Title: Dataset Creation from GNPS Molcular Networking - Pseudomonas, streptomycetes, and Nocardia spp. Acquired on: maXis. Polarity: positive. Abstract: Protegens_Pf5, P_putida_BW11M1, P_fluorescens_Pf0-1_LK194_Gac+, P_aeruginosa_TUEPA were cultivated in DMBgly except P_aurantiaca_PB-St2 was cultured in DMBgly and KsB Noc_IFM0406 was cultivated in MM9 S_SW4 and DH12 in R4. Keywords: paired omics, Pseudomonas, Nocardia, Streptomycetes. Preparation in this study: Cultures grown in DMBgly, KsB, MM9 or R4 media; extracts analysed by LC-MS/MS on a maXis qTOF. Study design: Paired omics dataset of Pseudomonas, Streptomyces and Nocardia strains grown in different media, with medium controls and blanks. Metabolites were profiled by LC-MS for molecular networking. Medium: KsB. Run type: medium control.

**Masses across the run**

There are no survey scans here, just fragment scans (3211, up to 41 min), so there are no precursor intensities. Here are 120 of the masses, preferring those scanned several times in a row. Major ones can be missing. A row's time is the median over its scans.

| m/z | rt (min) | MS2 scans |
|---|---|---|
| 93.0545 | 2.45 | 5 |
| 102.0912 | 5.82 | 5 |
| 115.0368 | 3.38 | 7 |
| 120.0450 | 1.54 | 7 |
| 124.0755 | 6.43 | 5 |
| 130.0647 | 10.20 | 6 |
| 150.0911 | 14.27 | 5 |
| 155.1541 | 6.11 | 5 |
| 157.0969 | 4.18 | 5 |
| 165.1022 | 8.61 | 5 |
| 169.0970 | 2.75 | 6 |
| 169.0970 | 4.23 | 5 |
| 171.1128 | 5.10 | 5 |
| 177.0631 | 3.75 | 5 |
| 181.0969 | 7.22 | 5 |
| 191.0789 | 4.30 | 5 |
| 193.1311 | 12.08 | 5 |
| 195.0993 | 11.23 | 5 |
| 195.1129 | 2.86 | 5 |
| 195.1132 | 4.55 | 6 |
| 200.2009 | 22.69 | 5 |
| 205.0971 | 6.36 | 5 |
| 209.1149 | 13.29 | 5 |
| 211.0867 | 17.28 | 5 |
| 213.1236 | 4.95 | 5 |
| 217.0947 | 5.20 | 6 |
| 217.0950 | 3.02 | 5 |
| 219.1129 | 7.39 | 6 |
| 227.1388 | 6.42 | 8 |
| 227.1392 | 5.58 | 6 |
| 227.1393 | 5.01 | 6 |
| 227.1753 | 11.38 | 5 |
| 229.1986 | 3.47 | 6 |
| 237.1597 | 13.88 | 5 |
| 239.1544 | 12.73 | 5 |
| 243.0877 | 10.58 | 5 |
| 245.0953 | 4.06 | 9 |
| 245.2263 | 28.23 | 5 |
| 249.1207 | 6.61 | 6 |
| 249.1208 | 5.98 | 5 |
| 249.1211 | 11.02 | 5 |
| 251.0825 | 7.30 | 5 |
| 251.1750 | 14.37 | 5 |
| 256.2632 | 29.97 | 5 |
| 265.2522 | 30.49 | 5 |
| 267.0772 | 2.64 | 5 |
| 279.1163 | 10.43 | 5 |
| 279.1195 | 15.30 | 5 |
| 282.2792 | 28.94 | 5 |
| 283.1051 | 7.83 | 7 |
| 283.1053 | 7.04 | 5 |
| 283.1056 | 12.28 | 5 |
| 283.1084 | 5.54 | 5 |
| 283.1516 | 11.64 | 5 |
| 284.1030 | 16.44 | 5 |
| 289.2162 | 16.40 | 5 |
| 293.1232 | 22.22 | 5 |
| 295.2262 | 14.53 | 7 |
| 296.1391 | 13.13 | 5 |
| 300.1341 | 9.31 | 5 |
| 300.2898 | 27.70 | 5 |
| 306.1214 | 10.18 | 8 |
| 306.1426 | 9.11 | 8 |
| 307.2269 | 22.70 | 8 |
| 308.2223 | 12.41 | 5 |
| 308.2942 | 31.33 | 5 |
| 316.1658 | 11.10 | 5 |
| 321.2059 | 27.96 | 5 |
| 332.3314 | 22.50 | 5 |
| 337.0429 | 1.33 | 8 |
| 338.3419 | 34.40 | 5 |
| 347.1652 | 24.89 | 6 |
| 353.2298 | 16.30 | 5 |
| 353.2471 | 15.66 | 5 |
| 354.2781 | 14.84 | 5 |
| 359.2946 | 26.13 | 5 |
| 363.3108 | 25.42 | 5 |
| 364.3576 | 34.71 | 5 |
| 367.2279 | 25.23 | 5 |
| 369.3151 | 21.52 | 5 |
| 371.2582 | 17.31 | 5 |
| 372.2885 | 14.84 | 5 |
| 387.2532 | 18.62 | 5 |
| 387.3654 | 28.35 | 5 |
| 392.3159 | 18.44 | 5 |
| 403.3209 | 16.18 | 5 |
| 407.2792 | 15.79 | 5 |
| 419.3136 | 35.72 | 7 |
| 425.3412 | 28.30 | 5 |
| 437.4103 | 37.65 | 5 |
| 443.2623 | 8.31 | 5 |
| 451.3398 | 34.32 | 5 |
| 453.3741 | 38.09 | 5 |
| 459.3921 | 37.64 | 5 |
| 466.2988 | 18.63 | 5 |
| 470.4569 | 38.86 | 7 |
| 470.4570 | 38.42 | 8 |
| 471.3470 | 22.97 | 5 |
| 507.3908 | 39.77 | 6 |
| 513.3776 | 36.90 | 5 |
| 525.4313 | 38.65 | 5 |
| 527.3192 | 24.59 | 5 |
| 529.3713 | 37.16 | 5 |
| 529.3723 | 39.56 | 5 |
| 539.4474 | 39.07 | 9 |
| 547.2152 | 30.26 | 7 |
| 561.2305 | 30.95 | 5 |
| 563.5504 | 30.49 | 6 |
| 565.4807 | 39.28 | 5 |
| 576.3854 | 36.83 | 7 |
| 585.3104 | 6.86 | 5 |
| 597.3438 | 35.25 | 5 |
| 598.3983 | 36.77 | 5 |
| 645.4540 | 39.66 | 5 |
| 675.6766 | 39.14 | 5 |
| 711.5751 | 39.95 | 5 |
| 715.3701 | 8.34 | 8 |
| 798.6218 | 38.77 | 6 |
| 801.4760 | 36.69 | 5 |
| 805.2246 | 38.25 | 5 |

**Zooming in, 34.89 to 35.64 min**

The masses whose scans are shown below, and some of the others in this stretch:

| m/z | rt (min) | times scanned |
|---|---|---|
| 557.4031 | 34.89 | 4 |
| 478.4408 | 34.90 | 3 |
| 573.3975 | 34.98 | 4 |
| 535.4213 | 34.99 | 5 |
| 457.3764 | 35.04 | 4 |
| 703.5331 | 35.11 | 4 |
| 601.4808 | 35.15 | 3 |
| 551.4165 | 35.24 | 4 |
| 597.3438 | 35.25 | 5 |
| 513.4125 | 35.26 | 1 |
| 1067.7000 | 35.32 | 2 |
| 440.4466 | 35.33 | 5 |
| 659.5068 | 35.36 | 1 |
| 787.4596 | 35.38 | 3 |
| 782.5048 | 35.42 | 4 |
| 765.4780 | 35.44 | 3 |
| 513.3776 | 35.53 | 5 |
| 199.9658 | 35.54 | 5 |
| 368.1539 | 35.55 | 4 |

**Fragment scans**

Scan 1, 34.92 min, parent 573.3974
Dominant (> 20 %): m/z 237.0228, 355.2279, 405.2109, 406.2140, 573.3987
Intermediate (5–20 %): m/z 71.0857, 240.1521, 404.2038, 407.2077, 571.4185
Tentative composition C30H62NaO4S2+.
Peak formulas, by exact mass:
  71.0857 = C5H11+
  355.2279 = C18H36NaO3S+
  405.2109 = C18H38NaO4S2+ (loss of C12H24)
  573.3987 = precursor

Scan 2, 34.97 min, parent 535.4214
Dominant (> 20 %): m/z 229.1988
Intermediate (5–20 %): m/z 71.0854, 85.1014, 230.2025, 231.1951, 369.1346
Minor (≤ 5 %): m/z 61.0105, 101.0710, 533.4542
Low-mass fragments fit 85.1014 C6H13+, 71.0854 C5H11+. No confident formula. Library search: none.

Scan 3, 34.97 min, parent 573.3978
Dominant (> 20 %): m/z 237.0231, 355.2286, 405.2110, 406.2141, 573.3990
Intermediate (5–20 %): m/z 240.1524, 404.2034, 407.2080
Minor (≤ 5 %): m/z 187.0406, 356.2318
Tentative composition C30H62NaO4S2+.
Peak formulas, by exact mass:
  187.0406 = C6H12NaO3S+
  355.2286 = C18H36NaO3S+
  405.2110 = C18H38NaO4S2+ (loss of C12H24)
  573.3990 = precursor

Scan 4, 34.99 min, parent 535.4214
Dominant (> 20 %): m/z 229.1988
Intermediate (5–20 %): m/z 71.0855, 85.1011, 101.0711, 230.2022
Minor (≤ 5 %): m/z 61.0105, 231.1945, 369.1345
Low-mass fragments fit 101.0711 C4H9N2O+, 85.1011 C6H13+, 71.0855 C5H11+. No confident formula. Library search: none.

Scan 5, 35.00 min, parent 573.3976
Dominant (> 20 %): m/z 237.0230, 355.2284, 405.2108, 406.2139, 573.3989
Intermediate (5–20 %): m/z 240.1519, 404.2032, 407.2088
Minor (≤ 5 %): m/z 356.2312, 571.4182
Tentative composition C30H62NaO4S2+.
Peak formulas, by exact mass:
  355.2284 = C18H36NaO3S+
  405.2108 = C18H38NaO4S2+ (loss of C12H24)
  573.3989 = precursor

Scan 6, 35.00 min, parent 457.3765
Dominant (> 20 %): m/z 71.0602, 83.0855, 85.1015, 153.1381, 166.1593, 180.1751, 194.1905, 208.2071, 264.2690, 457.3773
Low-mass fragments fit 166.1593 C11H20N+, 85.1015 C6H13+, 83.0855 C6H11+, 71.0602 C3H7N2+. Ranked ion formulas (unconfirmed): C29H49N2O2+ 0.10. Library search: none.

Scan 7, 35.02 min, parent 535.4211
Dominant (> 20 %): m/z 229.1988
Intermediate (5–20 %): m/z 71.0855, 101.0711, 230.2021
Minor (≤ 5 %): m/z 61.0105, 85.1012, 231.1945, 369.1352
Low-mass fragments fit 101.0711 C4H9N2O+, 71.0855 C5H11+. No confident formula. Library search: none.

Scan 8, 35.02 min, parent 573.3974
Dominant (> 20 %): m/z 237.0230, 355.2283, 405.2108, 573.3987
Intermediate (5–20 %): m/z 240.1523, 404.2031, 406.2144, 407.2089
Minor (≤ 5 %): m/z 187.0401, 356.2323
Tentative composition C30H62NaO4S2+.
Peak formulas, by exact mass:
  355.2283 = C18H36NaO3S+
  405.2108 = C18H38NaO4S2+ (loss of C12H24)
  573.3987 = precursor

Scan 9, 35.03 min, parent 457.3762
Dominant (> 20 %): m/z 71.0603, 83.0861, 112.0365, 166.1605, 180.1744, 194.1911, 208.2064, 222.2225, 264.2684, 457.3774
Low-mass fragments fit 83.0861 C6H11+, 71.0603 C3H7N2+. No confident formula. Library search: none.

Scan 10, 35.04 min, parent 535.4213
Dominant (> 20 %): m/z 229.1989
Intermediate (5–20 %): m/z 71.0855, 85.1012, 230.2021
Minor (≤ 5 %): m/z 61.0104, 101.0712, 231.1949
Low-mass fragments fit 85.1012 C6H13+, 71.0855 C5H11+. No confident formula. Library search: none.

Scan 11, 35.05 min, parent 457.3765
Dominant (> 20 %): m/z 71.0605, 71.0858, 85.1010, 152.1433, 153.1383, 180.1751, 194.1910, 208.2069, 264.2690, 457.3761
Low-mass fragments fit 153.1383 C9H17N2+, 152.1433 C10H18N+, 85.1010 C6H13+, 71.0858 C5H11+, 71.0605 C3H7N2+. Ranked ion formulas (unconfirmed): C29H49N2O2+ 0.19. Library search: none.

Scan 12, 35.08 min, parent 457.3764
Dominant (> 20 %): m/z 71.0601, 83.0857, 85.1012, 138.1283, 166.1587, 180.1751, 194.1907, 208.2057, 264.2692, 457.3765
Low-mass fragments fit 166.1587 C11H20N+, 138.1283 C9H16N+, 85.1012 C6H13+, 83.0857 C6H11+, 71.0601 C3H7N2+. No confident formula. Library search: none.

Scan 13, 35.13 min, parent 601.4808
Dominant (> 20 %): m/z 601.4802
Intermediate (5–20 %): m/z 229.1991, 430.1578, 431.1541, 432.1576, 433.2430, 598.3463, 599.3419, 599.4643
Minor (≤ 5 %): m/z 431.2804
No confident formula. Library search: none.

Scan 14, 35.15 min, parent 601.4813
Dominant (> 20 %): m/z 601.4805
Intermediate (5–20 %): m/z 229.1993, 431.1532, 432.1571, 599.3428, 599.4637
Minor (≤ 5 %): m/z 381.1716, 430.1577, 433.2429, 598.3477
No confident formula. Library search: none.

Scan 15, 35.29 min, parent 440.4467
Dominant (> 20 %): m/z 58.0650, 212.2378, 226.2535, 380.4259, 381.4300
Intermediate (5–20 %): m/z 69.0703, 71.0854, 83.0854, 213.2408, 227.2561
Likely formula C28H57NO2 ([M+H]+, ion C28H58NO2+).
Peak formulas, by exact mass:
  58.0650 = C3H8N+
  69.0703 = C5H9+
  71.0854 = C5H11+
  83.0854 = C6H11+
  212.2378 = C14H30N+
  226.2535 = C15H32N+
  380.4259 = C26H54N+ (loss of C2H4O2)

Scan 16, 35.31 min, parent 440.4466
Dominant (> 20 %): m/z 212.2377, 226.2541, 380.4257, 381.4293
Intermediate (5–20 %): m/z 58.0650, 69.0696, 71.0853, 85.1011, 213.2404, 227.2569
Likely formula C28H57NO2 ([M+H]+, ion C28H58NO2+).
Peak formulas, by exact mass:
  58.0650 = C3H8N+
  69.0696 = C5H9+
  71.0853 = C5H11+
  85.1011 = C6H13+
  212.2377 = C14H30N+
  226.2541 = C15H32N+
  380.4257 = C26H54N+ (loss of C2H4O2)

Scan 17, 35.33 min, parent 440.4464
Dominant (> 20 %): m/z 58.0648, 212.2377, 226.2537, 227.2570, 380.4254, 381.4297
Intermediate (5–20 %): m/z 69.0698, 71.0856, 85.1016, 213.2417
Likely formula C28H57NO2 ([M+H]+, ion C28H58NO2+).
Peak formulas, by exact mass:
  58.0648 = C3H8N+
  69.0698 = C5H9+
  71.0856 = C5H11+
  85.1016 = C6H13+
  212.2377 = C14H30N+
  226.2537 = C15H32N+
  380.4254 = C26H54N+ (loss of C2H4O2)

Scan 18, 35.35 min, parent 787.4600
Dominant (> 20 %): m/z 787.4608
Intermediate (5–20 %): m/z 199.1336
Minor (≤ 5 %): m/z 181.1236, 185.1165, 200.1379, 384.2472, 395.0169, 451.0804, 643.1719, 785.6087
Likely Dinactin, CCC1CC2CCC(O2)C(C)C(=O)OC(CC)CC2CCC(O2)C(C)C(=O)OC(C)CC2CCC(O2)C(C)C(=O)OC(C)CC2CCC(O2)C(C)C(=O)O1 or a close isomer (C42H68O12, [M+Na]+).

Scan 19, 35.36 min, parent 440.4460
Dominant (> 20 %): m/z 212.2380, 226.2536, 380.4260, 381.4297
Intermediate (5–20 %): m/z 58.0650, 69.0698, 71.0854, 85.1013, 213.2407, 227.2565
Likely formula C28H57NO2 ([M+H]+, ion C28H58NO2+).
Peak formulas, by exact mass:
  58.0650 = C3H8N+
  69.0698 = C5H9+
  71.0854 = C5H11+
  85.1013 = C6H13+
  212.2380 = C14H30N+
  226.2536 = C15H32N+
  380.4260 = C26H54N+ (loss of C2H4O2)

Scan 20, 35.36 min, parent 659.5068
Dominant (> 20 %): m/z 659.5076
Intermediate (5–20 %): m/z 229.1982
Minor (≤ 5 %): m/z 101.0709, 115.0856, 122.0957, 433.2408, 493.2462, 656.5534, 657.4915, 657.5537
Tentative composition C35H72NaO9+. Another ion of the same compound would help confirm this.

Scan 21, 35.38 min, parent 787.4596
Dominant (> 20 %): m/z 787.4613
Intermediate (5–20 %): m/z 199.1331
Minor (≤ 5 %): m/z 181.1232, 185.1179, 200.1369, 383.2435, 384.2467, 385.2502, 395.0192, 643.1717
[M+Na]+ of C42H68O12: Dinactin, CCC1CC2CCC(O2)C(C)C(=O)OC(CC)CC2CCC(O2)C(C)C(=O)OC(C)CC2CCC(O2)C(C)C(=O)OC(C)CC2CCC(O2)C(C)C(=O)O1, or an isomer much like it. Class: Macrolides and analogues.
Peak formulas, by exact mass:
  181.1232 = C11H17O2+
  185.1179 = C10H17O3+
  199.1331 = C11H19O3+
  383.2435 = C21H35O6+
  384.2467 = C28H32O+•
  787.4613 = precursor

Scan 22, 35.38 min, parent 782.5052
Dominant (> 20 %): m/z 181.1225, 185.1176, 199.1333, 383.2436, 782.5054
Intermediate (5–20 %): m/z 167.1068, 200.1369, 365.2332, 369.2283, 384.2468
Appears at about the same time as scan 18, and the two masses fit one molecule, C42H68O12, as [M+Na]+ there and [M+NH4]+ here. So this ion is probably C42H72NO12+.
Peak formulas, by exact mass:
  167.1068 = C10H15O2+
  181.1225 = C11H17O2+
  185.1176 = C10H17O3+
  199.1333 = C11H19O3+
  365.2332 = C21H33O5+
  369.2283 = C20H33O6+
  383.2436 = C21H35O6+
  782.5054 = precursor

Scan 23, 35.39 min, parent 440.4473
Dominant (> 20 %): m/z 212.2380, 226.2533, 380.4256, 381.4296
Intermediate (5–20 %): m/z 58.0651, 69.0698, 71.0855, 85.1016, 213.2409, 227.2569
Likely formula C28H57NO2 ([M+H]+, ion C28H58NO2+).
Peak formulas, by exact mass:
  58.0651 = C3H8N+
  69.0698 = C5H9+
  71.0855 = C5H11+
  85.1016 = C6H13+
  212.2380 = C14H30N+
  226.2533 = C15H32N+
  380.4256 = C26H54N+ (loss of C2H4O2)

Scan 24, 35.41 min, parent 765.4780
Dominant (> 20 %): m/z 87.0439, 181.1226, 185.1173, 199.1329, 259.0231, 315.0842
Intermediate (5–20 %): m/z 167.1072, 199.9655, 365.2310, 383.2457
Elutes with scan 18, and the two masses fit one molecule, C42H68O12, as [M+Na]+ there and [M+H]+ here. [M+H]+ of C42H68O12; best candidate, uncertain: Dinactin, CCC1CC2CCC(O2)C(C)C(=O)OC(C)CC2CCC(O2)C(C)C(=O)OC(CC)CC2CCC(O2)C(C)C(=O)OC(C)CC2CCC(O2)C(C)C(=O)O1.
Chance of each structure for C42H68O12 [M+H]+:
  Dinactin, CCC1CC2CCC(O2)C(C)C(=O)OC(C)CC2CCC(O2)C(C)C(=O)OC(CC)CC2CCC(O2)C(C)C(=O)OC(C)CC2CCC(O2)C(C)C(=O)O1 (70%)
  not listed (30%)
Peak formulas, by exact mass:
  87.0439 = C4H7O2+
  167.1072 = C10H15O2+
  181.1226 = C11H17O2+
  185.1173 = C10H17O3+
  199.1329 = C11H19O3+
  259.0231 = C13H7O6+

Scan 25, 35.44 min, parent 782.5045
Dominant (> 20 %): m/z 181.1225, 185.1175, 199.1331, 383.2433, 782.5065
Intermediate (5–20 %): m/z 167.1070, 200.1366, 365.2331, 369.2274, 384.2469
Appears at about the same time as scan 18, and together they fit one molecule, C42H68O12, as [M+Na]+ there and [M+NH4]+ here. So this ion is probably C42H72NO12+.
Peak formulas, by exact mass:
  167.1070 = C10H15O2+
  181.1225 = C11H17O2+
  185.1175 = C10H17O3+
  199.1331 = C11H19O3+
  365.2331 = C21H33O5+
  369.2274 = C20H33O6+
  383.2433 = C21H35O6+
  782.5065 = precursor

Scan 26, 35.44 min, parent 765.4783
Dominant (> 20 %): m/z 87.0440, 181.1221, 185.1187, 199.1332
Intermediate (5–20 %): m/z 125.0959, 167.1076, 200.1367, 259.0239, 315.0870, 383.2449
Comes out with scan 18, and the two masses fit one molecule, C42H68O12, as [M+Na]+ there and [M+H]+ here. [M+H]+ of C42H68O12; best candidate, uncertain: Dinactin, CCC1CC2CCC(O2)C(C)C(=O)OC(C)CC2CCC(O2)C(C)C(=O)OC(CC)CC2CCC(O2)C(C)C(=O)OC(C)CC2CCC(O2)C(C)C(=O)O1.
Chance of each structure for C42H68O12 [M+H]+:
  Dinactin, CCC1CC2CCC(O2)C(C)C(=O)OC(C)CC2CCC(O2)C(C)C(=O)OC(CC)CC2CCC(O2)C(C)C(=O)OC(C)CC2CCC(O2)C(C)C(=O)O1 (70%)
  not listed (30%)
Peak formulas, by exact mass:
  87.0440 = C4H7O2+
  125.0959 = C8H13O+
  167.1076 = C10H15O2+
  181.1221 = C11H17O2+
  199.1332 = C11H19O3+
  259.0239 = C13H7O6+
  315.0870 = C17H15O6+
  383.2449 = C21H35O6+

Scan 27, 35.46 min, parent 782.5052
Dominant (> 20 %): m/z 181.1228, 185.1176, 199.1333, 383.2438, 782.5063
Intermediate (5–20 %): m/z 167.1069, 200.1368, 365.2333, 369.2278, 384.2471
Comes out with scan 18, and together they fit one molecule, C42H68O12, as [M+Na]+ there and [M+NH4]+ here. The ion is then C42H72NO12+.
Peak formulas, by exact mass:
  167.1069 = C10H15O2+
  181.1228 = C11H17O2+
  185.1176 = C10H17O3+
  199.1333 = C11H19O3+
  365.2333 = C21H33O5+
  369.2278 = C20H33O6+
  383.2438 = C21H35O6+
  782.5063 = precursor

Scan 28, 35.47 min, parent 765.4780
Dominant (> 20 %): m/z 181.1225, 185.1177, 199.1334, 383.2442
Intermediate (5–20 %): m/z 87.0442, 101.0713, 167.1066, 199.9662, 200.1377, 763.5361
Elutes with scan 18, and the two masses fit one molecule, C42H68O12, as [M+Na]+ there and [M+H]+ here. Level 3: C42H68O12 | [M+H]+ | Dinactin or isomer | CCC1CC2CCC(O2)C(C)C(=O)OC(C)CC2CCC(O2)C(C)C(=O)OC(CC)CC2CCC(O2)C(C)C(=O)OC(C)CC2CCC(O2)C(C)C(=O)O1.
Peak formulas, by exact mass:
  167.1066 = C10H15O2+
  181.1225 = C11H17O2+
  185.1177 = C10H17O3+
  199.1334 = C11H19O3+
  383.2442 = C21H35O6+

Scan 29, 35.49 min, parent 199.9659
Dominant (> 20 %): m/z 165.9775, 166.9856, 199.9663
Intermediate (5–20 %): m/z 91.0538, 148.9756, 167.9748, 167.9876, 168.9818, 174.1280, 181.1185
Likely formula C7H5NS3 ([M+H]+, ion C7H6NS3+). The call may need more than this one scan.
Chance of each structure for C7H5NS3 [M+H]+:
  2-(disulfanyl)-1,3-benzothiazole, SSc1nc2ccccc2s1 (27%)
  not listed (73%)
Peak formulas, by exact mass:
  165.9775 = C7H4NS2+ (loss of H2S)
  166.9856 = C7H5NS2+•
  199.9663 = precursor

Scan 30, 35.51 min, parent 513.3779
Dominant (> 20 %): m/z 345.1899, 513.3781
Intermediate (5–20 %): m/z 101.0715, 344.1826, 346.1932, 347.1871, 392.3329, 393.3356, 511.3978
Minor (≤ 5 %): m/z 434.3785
Low-mass fragments fit 101.0715 C4H9N2O+. Ranked ion formulas (unconfirmed): C29H53O7+ 0.23. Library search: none.

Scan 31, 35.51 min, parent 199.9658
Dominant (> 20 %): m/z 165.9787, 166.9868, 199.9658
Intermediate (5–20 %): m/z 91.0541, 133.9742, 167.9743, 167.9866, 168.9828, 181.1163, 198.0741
Likely formula C7H5NS3 ([M+H]+, ion C7H6NS3+). The call may need more than this one scan.
Chance of each structure for C7H5NS3 [M+H]+:
  2-(disulfanyl)-1,3-benzothiazole, SSc1nc2ccccc2s1 (27%)
  not listed (73%)
Peak formulas, by exact mass:
  165.9787 = C7H4NS2+ (loss of H2S)
  166.9868 = C7H5NS2+•
  199.9658 = precursor

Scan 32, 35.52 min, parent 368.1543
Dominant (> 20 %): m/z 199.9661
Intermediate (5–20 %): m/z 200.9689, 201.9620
Tentative composition C19H30NS3+. Much of the strong signal is not assigned to this ion.

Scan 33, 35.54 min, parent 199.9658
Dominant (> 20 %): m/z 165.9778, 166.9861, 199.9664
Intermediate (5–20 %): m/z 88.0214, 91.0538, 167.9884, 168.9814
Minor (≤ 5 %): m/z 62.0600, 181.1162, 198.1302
Likely formula C7H5NS3 ([M+H]+, ion C7H6NS3+). The call may need more than this one scan.
Chance of each structure for C7H5NS3 [M+H]+:
  2-(disulfanyl)-1,3-benzothiazole, SSc1nc2ccccc2s1 (27%)
  not listed (73%)
Peak formulas, by exact mass:
  165.9778 = C7H4NS2+ (loss of H2S)
  166.9861 = C7H5NS2+•
  199.9664 = precursor

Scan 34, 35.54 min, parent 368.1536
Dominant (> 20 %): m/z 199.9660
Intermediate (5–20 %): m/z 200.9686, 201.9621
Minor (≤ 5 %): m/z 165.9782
Tentative composition C19H30NS3+. Much of the strong signal is not assigned to this ion.

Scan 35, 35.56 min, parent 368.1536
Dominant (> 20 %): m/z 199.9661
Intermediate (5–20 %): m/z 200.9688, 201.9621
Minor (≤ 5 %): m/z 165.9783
Tentative composition C19H30NS3+. Much of the strong signal is not assigned to this ion.

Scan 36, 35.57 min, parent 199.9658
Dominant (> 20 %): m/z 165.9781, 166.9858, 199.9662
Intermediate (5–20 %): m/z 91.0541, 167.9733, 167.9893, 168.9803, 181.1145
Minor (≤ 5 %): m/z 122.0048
Likely formula C7H5NS3 ([M+H]+, ion C7H6NS3+). The call may need more than this one scan.
Chance of each structure for C7H5NS3 [M+H]+:
  2-(disulfanyl)-1,3-benzothiazole, SSc1nc2ccccc2s1 (27%)
  not listed (73%)
Peak formulas, by exact mass:
  165.9781 = C7H4NS2+ (loss of H2S)
  166.9858 = C7H5NS2+•
  199.9662 = precursor

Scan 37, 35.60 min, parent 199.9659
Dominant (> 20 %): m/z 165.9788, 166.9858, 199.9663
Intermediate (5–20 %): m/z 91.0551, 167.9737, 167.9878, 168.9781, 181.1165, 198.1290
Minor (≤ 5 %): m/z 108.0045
Likely formula C7H5NS3 ([M+H]+, ion C7H6NS3+). The call may need more than this one scan.
Chance of each structure for C7H5NS3 [M+H]+:
  2-(disulfanyl)-1,3-benzothiazole, SSc1nc2ccccc2s1 (27%)
  not listed (73%)
Peak formulas, by exact mass:
  165.9788 = C7H4NS2+ (loss of H2S)
  166.9858 = C7H5NS2+•
  199.9663 = precursor

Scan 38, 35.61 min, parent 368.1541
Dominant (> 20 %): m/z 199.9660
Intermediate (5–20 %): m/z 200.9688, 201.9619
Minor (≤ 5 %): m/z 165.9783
Tentative composition C19H30NS3+. Much of the strong signal is not assigned to this ion.

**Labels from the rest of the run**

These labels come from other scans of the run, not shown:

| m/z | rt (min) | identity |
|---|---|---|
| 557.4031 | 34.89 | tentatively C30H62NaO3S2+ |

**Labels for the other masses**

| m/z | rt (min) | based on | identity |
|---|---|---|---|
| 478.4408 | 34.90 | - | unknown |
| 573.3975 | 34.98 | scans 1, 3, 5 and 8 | tentatively C30H62NaO4S2+ |
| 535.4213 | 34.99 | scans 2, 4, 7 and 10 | unknown |
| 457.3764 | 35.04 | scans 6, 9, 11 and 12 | unknown |
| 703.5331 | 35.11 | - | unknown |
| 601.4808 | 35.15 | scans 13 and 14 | unknown |
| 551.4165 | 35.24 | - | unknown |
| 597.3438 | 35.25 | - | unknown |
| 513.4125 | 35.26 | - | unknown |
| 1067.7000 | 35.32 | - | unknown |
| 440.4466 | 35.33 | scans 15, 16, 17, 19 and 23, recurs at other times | probably C28H57NO2 [M+H]+ (perhaps background, or a peak's tail) |
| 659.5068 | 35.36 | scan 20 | tentatively C35H72NaO9+ |
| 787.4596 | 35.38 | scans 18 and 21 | likely Dinactin or an isomer, C42H68O12 [M+Na]+, usually a lab contaminant |
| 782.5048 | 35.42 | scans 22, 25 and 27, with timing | probably [M+NH4]+ of the molecule that gives 787.4596 (likely Dinactin or an isomer), usually a lab contaminant |
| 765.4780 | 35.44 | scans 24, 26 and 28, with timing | probably [M+H]+ of the molecule that gives 787.4596 (likely Dinactin or an isomer), usually a lab contaminant |
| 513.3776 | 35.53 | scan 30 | unknown |
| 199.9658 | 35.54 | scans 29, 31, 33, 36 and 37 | probably C7H5NS3 [M+H]+ |
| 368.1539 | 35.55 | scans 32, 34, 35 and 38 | tentatively C19H30NS3+ (the spectrum may be mixed) |

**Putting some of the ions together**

- At 35.38 min, 3 masses probably come from one molecule, likely Dinactin or an isomer (C42H68O12), usually a lab contaminant: 787.4596 [M+Na]+, 765.4780 [M+H]+ and 782.5048 [M+NH4]+.